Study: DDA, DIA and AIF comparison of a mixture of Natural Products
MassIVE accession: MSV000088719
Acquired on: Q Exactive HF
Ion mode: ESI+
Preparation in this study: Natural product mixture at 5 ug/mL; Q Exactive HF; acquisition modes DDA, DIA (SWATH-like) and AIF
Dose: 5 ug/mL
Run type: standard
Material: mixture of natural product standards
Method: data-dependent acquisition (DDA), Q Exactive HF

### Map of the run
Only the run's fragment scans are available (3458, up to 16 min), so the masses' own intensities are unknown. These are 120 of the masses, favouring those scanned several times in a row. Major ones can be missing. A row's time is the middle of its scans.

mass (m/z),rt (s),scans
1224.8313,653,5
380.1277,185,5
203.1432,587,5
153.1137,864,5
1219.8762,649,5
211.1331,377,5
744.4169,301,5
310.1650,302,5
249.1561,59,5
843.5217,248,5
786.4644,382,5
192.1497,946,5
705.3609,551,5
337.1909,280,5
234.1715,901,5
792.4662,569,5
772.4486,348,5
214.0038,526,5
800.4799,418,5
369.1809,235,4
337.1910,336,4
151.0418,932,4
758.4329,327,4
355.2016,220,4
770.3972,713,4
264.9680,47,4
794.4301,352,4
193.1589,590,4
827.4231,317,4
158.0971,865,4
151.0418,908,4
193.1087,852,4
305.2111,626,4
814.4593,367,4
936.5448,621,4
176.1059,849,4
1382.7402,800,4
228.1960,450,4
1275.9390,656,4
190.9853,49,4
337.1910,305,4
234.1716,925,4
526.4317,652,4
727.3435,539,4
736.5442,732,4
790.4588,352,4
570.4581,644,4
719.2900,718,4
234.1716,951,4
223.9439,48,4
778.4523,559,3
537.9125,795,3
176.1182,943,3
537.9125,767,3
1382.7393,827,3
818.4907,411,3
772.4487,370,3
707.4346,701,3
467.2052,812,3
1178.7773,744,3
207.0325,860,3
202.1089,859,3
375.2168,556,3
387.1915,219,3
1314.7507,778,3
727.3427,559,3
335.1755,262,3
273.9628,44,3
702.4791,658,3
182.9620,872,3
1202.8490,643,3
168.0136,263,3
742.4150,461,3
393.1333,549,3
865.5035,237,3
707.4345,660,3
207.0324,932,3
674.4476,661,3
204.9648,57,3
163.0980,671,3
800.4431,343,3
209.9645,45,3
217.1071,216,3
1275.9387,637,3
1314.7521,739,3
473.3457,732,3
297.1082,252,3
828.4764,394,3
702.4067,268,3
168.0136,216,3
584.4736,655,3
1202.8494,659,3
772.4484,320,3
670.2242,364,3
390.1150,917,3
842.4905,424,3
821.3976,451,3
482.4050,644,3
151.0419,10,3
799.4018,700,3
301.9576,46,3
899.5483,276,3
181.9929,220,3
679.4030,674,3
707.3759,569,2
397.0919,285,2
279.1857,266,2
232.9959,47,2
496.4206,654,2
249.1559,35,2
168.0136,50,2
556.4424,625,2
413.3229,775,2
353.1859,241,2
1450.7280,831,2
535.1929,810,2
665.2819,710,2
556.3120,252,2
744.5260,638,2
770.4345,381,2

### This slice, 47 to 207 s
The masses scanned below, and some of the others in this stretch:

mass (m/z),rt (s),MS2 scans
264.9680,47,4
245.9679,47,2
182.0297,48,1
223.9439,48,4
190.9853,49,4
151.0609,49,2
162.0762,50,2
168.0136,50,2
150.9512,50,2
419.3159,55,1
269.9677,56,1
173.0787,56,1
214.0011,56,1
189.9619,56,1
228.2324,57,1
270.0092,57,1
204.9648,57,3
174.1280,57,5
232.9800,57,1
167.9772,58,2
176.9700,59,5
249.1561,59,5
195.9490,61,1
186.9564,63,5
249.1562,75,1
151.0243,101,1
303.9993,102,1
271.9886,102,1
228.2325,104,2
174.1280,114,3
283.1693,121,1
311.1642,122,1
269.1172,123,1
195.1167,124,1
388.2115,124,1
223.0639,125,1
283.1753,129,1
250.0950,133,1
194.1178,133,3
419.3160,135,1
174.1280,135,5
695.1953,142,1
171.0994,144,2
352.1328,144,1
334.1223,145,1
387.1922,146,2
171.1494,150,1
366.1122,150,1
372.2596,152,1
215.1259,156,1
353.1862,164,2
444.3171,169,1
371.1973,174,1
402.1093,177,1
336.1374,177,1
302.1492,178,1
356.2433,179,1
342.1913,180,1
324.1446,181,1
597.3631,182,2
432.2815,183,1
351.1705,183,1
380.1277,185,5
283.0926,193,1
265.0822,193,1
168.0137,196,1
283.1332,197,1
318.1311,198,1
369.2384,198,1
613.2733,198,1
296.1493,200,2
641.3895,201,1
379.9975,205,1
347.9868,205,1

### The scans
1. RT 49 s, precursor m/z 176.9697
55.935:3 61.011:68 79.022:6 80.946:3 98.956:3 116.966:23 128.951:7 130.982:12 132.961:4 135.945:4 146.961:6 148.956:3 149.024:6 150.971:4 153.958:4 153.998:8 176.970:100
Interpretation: Reads as inorganic or metal-containing ion.

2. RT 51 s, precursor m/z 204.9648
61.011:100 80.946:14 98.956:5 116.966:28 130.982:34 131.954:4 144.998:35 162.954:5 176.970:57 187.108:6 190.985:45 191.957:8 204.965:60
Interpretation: Reads as inorganic or metal-containing ion.

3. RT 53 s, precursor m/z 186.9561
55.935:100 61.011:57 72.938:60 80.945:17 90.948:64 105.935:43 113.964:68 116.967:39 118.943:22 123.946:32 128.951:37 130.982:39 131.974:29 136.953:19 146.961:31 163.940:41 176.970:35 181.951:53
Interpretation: Reads as inorganic or metal-containing ion.

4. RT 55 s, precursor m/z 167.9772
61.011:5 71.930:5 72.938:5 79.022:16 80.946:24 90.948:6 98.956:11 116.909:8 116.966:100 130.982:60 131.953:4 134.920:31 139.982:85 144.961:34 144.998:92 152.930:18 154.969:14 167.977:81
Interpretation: Reads as inorganic or metal-containing ion.

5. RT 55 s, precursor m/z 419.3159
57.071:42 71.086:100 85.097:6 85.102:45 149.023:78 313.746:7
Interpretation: C26H43O4+; most likely C26H42O4 as [M+H]+. No structure assigned. Likely class: Benzene and substituted derivatives.
Peak assignments: 57.071 = C4H9+; 71.086 = C5H11+; 85.102 = C6H13+; 149.023 = C8H5O3+

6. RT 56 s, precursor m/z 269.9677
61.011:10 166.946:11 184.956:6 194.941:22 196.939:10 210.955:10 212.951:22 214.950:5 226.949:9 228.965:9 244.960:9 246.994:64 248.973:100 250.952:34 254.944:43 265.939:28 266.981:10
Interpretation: Reads as inorganic or metal-containing ion.

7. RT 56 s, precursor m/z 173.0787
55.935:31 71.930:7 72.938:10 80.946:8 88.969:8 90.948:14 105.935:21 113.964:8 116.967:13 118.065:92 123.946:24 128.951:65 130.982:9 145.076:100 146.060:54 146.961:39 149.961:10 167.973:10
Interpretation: Unknown.

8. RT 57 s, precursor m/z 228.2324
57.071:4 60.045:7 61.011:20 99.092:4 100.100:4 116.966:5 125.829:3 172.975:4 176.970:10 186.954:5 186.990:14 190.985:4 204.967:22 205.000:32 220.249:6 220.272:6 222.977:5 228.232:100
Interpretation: Best ion formula, uncertain: C14H30NO+.

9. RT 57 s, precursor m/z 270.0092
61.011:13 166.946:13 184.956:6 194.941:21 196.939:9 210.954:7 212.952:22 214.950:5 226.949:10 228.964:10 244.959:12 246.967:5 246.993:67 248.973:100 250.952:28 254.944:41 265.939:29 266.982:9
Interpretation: Reads as inorganic or metal-containing ion.

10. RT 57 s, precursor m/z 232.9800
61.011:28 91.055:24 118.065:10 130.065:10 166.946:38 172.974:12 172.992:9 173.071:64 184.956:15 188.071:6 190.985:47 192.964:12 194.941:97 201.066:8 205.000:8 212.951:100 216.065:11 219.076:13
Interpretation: No confident match or formula.

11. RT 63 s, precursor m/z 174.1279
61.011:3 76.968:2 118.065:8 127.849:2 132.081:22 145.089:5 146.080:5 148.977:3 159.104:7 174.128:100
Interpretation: [M+H]+ of C12H15N, probably 2,2,4-Trimethyl-1,2-dihydroquinoline, CC1=CC(C)(C)Nc2ccccc21. Likely class: Quinolines and derivatives.
Structure candidates for C12H15N [M+H]+, most likely first: 2,2,4-Trimethyl-1,2-dihydroquinoline, CC1=CC(C)(C)Nc2ccccc21: 87%; not listed: 13%
Peak assignments: 118.065 = C8H8N+ (loss of C4H8); 132.081 = C9H10N+ (loss of C3H6); 145.089 = C10H11N+•; 159.104 = C11H13N+•; 174.128 = C12H16N+ precursor

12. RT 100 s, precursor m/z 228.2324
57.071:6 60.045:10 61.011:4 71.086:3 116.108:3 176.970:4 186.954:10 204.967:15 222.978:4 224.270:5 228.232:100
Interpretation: Best ion formula, uncertain: C14H30NO+.

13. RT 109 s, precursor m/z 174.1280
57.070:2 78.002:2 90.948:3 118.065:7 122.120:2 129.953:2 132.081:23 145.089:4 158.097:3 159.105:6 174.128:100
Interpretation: [M+H]+ of C12H15N, probably 2,2,4-Trimethyl-1,2-dihydroquinoline, CC1=CC(C)(C)Nc2ccccc21. Likely class: Quinolines and derivatives.
Structure candidates for C12H15N [M+H]+, most likely first: 2,2,4-Trimethyl-1,2-dihydroquinoline, CC1=CC(C)(C)Nc2ccccc21: 89%; not listed: 11%
Peak assignments: 57.070 = C4H9+; 118.065 = C8H8N+ (loss of C4H8); 132.081 = C9H10N+ (loss of C3H6); 145.089 = C10H11N+•; 158.097 = C11H12N+ (loss of CH4); 159.105 = C11H13N+•; 174.128 = C12H16N+ precursor

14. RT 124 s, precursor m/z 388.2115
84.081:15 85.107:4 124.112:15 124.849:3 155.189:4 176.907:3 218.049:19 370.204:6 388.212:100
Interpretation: Best ion formula, uncertain: C22H30NO5+. This scan alone may not settle the call.

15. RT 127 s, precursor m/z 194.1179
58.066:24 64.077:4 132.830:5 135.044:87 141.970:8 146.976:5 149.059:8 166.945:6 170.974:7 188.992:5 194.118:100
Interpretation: C11H16NO2+; most likely C11H15NO2 as [M+H]+. No structure assigned. This scan alone may not settle the call.
Structure candidates for C11H15NO2 [M+H]+, most likely first: pentyl pyridine-4-carboxylate, CCCCCOC(=O)c1ccncc1: 23%; not listed: 77%
Peak assignments: 58.066 = C3H8N+; 135.044 = C8H7O2+ (loss of C3H9N); 194.118 = C11H16NO2+ precursor

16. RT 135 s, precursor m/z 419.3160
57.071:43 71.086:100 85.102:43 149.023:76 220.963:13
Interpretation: C26H43O4+; most likely C26H42O4 as [M+H]+. No structure assigned. Likely class: Benzene and substituted derivatives.
Peak assignments: 57.071 = C4H9+; 71.086 = C5H11+; 85.102 = C6H13+; 149.023 = C8H5O3+

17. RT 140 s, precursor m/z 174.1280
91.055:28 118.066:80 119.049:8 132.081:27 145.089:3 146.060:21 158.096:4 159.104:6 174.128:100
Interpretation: [M+H]+ of C12H15N, probably 2,2,4-Trimethyl-1,2-dihydroquinoline, CC1=CC(C)(C)Nc2ccccc21.
Structure candidates for C12H15N [M+H]+, most likely first: 2,2,4-Trimethyl-1,2-dihydroquinoline, CC1=CC(C)(C)Nc2ccccc21: 75%; not listed: 25%
Peak assignments: 91.055 = C7H7+ (loss of C5H9N); 118.066 = C8H8N+ (loss of C4H8); 132.081 = C9H10N+ (loss of C3H6); 158.096 = C11H12N+ (loss of CH4); 174.128 = C12H16N+ precursor

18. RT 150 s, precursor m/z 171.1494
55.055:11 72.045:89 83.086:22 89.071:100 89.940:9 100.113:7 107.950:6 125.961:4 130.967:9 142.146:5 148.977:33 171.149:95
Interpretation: C9H19N2O+; most likely C9H18N2O as [M+H]+. No structure assigned.
Structure candidates for C9H18N2O [M+H]+, most likely first: 3-Cyclohexyl-1,1-dimethylurea, CN(C)C(=O)NC1CCCCC1: 49%; not listed: 51%
Peak assignments: 55.055 = C4H7+; 72.045 = C3H6NO+ (loss of C6H13N); 83.086 = C6H11+ (loss of C3H8N2O); 89.071 = C3H9N2O+ (loss of C6H10); 100.113 = C6H14N+ (loss of C3H5NO); 171.149 = C9H19N2O+ precursor

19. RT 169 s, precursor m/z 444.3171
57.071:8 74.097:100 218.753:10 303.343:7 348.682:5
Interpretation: By mass alone: 74.097 C4H12N+, 57.071 C4H9+.

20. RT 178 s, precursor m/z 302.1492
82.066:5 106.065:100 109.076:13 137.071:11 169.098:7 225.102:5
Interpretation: Best ion formula, uncertain: C16H20N3O3+.
Peak assignments: 82.066 = C5H8N+; 106.065 = C7H8N+; 109.076 = C6H9N2+; 137.071 = C7H9N2O+; 169.098 = C8H13N2O2+; 225.102 = C14H13N2O+ (loss of C2H7NO2)

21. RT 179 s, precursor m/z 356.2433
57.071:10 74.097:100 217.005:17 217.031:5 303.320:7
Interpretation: Best ion formula, uncertain: C19H34NO5+.
Peak assignments: 57.071 = C4H9+; 74.097 = C4H12N+

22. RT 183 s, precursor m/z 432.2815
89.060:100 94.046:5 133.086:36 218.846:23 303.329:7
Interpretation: By mass alone: 133.086 C6H13O3+, 89.060 C4H9O2+. Possible markers: 133.086 (polyethylene glycol unit), 89.060 (polyethylene glycol unit).

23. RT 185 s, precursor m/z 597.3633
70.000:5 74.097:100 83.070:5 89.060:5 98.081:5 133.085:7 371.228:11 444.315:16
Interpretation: By mass alone: 89.060 C4H9O2+, 74.097 C4H12N+.

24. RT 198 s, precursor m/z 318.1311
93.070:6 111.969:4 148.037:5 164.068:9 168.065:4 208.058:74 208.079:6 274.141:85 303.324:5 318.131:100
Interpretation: [M+Na]+ of C15H21NO5; best candidate, uncertain: CC12OC(=O)C1(C(O)C1C=CCCC1)NC(=O)C2CCO.
Structure candidates for C15H21NO5 [M+Na]+, most likely first: CC12OC(=O)C1(C(O)C1C=CCCC1)NC(=O)C2CCO: 67%; CC12OCCC1C(=O)NC2(C(=O)O)C(O)C1C=CCCC1: 5%; not listed: 28%
Peak assignments: 93.070 = C7H9+; 148.037 = C6H7NNaO2+; 164.068 = C7H11NNaO2+; 168.065 = C8H10NO3+; 208.058 = C8H11NNaO4+; 274.141 = C14H21NNaO3+ (loss of CO2); 318.131 = C15H21NNaO5+ precursor

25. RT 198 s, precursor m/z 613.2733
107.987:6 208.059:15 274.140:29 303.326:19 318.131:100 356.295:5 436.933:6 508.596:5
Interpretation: Elutes with scan 24, and together they fit one molecule, C15H21NO5, as [M+Na]+ there and [2M+Na]+ here. That would make the ion C30H42N2NaO10+.
Peak assignments: 208.059 = C8H11NNaO4+; 318.131 = C15H21NNaO5+; 356.295 = C24H38NO+

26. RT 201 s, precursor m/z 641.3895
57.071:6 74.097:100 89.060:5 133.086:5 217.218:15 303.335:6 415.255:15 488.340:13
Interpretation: By mass alone: 133.086 C6H13O3+, 74.097 C4H12N+.

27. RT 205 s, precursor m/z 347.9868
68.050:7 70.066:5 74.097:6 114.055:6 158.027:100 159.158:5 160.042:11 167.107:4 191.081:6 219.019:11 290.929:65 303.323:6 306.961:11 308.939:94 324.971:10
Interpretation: By mass alone: 114.055 C5H8NO2+, 74.097 C4H12N+, 68.050 C4H6N+.

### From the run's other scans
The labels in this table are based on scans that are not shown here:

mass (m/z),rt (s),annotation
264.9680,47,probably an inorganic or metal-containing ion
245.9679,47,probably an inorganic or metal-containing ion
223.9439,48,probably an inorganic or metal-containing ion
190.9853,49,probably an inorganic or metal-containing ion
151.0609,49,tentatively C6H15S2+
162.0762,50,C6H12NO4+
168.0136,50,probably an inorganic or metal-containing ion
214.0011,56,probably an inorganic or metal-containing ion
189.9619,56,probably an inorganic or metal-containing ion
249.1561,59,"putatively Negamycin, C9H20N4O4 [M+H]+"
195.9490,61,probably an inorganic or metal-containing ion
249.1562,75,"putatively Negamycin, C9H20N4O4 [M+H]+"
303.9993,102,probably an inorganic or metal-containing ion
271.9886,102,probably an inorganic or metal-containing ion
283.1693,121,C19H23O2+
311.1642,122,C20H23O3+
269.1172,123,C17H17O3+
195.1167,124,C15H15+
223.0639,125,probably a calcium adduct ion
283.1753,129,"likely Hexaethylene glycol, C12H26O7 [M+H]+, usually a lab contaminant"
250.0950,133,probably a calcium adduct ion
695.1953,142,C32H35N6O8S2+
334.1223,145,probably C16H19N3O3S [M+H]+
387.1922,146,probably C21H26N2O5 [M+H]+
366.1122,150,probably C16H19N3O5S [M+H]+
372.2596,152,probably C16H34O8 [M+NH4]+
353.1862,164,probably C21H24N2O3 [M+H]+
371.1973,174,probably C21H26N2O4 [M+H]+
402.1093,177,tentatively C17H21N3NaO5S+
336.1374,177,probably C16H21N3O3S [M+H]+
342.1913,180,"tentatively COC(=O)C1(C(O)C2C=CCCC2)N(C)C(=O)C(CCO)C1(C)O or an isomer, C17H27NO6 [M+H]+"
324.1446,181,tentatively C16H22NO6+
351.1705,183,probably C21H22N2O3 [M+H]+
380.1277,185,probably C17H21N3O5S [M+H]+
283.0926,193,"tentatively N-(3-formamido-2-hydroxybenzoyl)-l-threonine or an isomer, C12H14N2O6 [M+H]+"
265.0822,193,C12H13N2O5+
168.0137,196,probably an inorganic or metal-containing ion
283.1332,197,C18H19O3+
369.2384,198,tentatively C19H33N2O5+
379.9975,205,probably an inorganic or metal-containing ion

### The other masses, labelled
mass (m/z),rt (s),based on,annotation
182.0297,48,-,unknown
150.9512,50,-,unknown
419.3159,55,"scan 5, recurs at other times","probably C26H42O4 [M+H]+ (perhaps background, or a peak's tail)"
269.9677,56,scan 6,probably an inorganic or metal-containing ion
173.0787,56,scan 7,unknown
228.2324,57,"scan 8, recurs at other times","tentatively C14H30NO+ (perhaps background, or a peak's tail)"
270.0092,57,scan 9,probably an inorganic or metal-containing ion
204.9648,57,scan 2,probably an inorganic or metal-containing ion
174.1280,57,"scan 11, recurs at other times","likely 2,2,4-Trimethyl-1,2-dihydroquinoline, C12H15N [M+H]+, usually a lab contaminant (perhaps background, or a peak's tail)"
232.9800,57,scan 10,unknown
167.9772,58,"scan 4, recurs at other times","probably an inorganic or metal-containing ion (perhaps background, or a peak's tail)"
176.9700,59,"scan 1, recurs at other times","probably an inorganic or metal-containing ion (perhaps background, or a peak's tail)"
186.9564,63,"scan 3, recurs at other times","probably an inorganic or metal-containing ion (perhaps background, or a peak's tail)"
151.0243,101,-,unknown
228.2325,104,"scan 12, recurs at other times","tentatively C14H30NO+ (perhaps background, or a peak's tail)"
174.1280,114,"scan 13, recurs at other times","likely 2,2,4-Trimethyl-1,2-dihydroquinoline, C12H15N [M+H]+, usually a lab contaminant (perhaps background, or a peak's tail)"
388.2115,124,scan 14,tentatively C22H30NO5+
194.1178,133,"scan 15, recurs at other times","probably C11H15NO2 [M+H]+ (perhaps background, or a peak's tail)"
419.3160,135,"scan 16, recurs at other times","probably C26H42O4 [M+H]+ (perhaps background, or a peak's tail)"
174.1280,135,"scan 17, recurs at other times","likely 2,2,4-Trimethyl-1,2-dihydroquinoline, C12H15N [M+H]+, usually a lab contaminant (perhaps background, or a peak's tail)"
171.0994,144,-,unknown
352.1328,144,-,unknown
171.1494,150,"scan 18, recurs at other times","probably C9H18N2O [M+H]+ (perhaps background, or a peak's tail)"
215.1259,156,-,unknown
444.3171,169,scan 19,unknown
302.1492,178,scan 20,tentatively C16H20N3O3+
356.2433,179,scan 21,tentatively C19H34NO5+
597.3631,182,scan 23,unknown
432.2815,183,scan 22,unknown
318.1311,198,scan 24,"tentatively CC12OC(=O)C1(C(O)C1C=CCCC1)NC(=O)C2CCO, C15H21NO5 [M+Na]+"
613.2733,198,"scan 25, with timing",probably [2M+Na]+ of the molecule that gives 318.1311 (tentatively CC12OC(=O)C1(C(O)C1C=CCCC1)NC(=O)C2CCO)
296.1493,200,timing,probably [M+H]+ of the molecule that gives 318.1311 (tentatively CC12OC(=O)C1(C(O)C1C=CCCC1)NC(=O)C2CCO)
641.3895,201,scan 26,unknown
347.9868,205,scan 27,unknown

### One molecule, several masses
- At 198 s, 3 masses probably come from one molecule, tentatively CC12OC(=O)C1(C(O)C1C=CCCC1)NC(=O)C2CCO (C15H21NO5): 318.1311 [M+Na]+, 296.1493 [M+H]+ and 613.2733 [2M+Na]+.